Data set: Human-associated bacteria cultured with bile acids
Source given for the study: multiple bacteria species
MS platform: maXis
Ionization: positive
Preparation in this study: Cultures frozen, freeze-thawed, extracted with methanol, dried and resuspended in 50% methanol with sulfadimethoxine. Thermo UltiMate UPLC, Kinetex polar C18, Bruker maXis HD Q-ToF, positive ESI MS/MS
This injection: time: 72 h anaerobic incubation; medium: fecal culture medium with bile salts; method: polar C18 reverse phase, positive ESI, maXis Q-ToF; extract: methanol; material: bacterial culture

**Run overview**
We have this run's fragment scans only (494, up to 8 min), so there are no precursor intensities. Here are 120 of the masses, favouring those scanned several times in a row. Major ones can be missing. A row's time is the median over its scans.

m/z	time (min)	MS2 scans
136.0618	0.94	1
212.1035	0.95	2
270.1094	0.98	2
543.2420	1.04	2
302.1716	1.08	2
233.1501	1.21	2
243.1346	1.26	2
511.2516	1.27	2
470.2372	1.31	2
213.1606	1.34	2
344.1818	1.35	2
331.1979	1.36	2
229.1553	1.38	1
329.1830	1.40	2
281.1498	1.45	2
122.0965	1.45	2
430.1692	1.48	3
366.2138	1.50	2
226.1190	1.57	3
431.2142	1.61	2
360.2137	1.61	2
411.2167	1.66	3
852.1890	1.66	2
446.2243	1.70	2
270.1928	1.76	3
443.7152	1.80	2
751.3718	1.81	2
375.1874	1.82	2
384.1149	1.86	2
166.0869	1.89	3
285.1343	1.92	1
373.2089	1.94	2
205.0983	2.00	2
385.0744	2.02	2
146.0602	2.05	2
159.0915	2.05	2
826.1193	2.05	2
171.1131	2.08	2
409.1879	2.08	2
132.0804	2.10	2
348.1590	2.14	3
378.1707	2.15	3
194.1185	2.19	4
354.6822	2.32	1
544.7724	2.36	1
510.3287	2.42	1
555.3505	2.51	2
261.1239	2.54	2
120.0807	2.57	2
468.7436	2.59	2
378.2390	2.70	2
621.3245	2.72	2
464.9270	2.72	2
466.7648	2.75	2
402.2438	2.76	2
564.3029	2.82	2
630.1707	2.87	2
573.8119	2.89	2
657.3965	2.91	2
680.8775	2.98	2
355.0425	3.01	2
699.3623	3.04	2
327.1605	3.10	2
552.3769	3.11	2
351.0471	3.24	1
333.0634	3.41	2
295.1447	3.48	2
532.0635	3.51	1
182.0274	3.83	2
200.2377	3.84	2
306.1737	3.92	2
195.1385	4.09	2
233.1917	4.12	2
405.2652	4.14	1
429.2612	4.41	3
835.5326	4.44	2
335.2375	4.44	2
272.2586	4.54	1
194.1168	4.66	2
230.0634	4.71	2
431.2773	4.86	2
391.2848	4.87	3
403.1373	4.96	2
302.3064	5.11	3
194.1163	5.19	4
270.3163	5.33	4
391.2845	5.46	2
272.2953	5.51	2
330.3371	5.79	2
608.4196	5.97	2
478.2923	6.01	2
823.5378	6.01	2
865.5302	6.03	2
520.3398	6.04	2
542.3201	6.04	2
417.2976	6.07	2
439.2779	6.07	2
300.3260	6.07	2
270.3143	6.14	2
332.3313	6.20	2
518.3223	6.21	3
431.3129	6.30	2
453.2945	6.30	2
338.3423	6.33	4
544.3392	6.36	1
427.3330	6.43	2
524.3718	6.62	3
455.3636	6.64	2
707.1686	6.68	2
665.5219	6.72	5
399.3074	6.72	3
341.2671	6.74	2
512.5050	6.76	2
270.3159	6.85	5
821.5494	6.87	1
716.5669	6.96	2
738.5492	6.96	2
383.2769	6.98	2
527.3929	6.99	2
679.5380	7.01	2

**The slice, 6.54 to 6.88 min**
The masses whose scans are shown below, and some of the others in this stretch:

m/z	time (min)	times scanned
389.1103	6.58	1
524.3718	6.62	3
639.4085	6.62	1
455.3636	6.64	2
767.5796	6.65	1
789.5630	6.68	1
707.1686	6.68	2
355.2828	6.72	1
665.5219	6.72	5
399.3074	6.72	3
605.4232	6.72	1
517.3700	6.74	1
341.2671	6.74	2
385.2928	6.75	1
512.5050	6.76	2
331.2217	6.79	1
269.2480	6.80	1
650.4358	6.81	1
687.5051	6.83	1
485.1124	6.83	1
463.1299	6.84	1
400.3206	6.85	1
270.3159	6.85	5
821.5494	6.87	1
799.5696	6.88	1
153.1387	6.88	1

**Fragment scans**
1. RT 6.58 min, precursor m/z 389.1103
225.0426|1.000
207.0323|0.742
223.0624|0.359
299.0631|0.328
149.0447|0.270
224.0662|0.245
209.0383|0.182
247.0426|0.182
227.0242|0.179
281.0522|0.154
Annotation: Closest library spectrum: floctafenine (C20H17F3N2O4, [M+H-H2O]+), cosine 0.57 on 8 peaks; too weak to name it.

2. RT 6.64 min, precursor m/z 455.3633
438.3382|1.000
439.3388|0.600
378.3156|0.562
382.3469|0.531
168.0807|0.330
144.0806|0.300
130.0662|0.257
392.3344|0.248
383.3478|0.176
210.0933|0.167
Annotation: Ion formula probably C29H47N2O2+. A better scan would help confirm this.
Assigned peaks: 144.0806 C10H10N+ | 168.0807 C12H10N+ | 378.3156 C27H40N+ | 382.3469 C27H44N+ | 438.3382 C29H44NO2+

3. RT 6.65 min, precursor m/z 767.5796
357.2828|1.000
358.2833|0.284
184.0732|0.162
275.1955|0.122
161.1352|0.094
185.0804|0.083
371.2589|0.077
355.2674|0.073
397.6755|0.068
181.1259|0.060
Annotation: Likely formula C48H78O7 ([M+H]+, ion C48H79O7+). Some main peaks are unassigned, so the spectrum may be mixed.

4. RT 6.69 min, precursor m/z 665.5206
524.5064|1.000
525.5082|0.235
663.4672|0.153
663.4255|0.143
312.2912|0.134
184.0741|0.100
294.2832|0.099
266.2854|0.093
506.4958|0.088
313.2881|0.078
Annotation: Ion formula probably C35H74N2O7P+. A better scan would help confirm this.
Assigned peaks: 184.0741 C5H15NO4P+ | 266.2854 C18H36N+ | 312.2912 C19H38NO2+ | 313.2881 C23H37+

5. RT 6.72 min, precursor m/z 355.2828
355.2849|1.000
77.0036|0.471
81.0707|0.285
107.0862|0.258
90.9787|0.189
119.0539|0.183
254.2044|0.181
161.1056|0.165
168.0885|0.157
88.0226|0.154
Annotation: Ion formula probably C21H39O4+. A better scan would help confirm this.

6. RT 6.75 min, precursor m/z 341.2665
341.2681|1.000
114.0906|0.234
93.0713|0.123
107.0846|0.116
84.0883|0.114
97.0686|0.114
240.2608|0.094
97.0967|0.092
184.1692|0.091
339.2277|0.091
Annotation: Ion formula probably C20H37O4+. A better scan would help confirm this.

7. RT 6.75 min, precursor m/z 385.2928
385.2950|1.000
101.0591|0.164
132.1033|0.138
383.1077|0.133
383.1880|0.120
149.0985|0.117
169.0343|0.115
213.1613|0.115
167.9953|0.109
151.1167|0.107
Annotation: Reads as siloxane background ion. A better scan would help confirm this.

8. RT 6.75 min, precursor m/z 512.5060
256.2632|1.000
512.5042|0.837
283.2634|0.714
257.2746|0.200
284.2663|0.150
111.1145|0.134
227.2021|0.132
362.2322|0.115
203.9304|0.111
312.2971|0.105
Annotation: Composition C32H66NO3+; not identified further. A better scan would help confirm this.
Assigned peaks: 256.2632 C16H34NO+ | 283.2634 C18H35O2+ | 512.5042 C32H66NO3+ precursor

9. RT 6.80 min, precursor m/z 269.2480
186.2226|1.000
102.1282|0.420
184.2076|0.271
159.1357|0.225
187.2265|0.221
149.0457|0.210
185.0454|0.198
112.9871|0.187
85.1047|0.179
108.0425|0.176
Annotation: Composition C17H33O2+; not identified further. A better scan would help confirm this. Some main peaks are unassigned, so the spectrum may be mixed.

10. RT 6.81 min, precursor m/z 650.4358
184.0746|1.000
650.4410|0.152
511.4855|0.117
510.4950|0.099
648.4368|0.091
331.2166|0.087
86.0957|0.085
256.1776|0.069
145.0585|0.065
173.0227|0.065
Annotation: A weak lead: PC 25:1;O, C33H64NO9P, [M+H]+. A better scan would help confirm this.
Assigned peaks: 86.0957 C5H12N+ | 650.4410 C33H65NO9P+ precursor

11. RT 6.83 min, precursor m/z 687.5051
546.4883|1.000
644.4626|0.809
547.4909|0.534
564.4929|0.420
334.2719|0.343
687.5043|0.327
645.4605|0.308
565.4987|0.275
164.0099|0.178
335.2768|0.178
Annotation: A weak lead: PE-Cer 33:0;O3, C35H73N2O7P, [M+Na]+.
Assigned peaks: 564.4929 C33H67NNaO4+ | 644.4626 C33H68NNaO7P+ | 645.4605 C32H67N2NaO7P+ | 687.5043 C35H73N2NaO7P+ precursor

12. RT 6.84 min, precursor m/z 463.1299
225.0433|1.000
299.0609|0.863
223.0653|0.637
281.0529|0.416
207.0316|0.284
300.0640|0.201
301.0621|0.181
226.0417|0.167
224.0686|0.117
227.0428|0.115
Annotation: No confident match or formula.

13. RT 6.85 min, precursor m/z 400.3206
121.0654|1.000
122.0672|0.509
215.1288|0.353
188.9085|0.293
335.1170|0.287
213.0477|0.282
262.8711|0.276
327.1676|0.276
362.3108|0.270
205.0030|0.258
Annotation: Composition C26H42NO2+; not identified further. A better scan would help confirm this.

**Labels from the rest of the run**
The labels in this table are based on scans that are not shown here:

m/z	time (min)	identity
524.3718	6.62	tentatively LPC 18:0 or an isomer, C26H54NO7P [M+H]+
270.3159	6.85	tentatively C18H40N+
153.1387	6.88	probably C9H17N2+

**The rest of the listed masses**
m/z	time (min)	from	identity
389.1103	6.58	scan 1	unassigned
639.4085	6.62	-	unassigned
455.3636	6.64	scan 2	tentatively C29H47N2O2+
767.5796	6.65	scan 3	probably C48H78O7 [M+H]+ (the spectrum may be mixed)
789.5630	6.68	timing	probably [M+Na]+ of the molecule that gives 767.5796 (C48H78O7)
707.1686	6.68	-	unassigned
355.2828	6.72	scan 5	tentatively C21H39O4+
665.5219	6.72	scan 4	tentatively C35H74N2O7P+
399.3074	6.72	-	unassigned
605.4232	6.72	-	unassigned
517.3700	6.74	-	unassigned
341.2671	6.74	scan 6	tentatively C20H37O4+
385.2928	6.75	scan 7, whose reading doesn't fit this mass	unassigned
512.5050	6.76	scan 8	probably C32H66NO3+
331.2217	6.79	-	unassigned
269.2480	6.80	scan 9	probably C17H33O2+ (the spectrum may be mixed)
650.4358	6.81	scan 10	tentatively PC 25:1;O, C33H64NO9P [M+H]+
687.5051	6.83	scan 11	tentatively PE-Cer 33:0;O3, C35H73N2O7P [M+Na]+
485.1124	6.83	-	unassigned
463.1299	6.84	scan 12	unassigned
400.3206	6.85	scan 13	probably C26H42NO2+
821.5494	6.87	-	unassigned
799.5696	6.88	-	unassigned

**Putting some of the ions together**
- At 6.65 min, 2 masses probably come from one molecule, C48H78O7: 767.5796 [M+H]+ and 789.5630 [M+Na]+.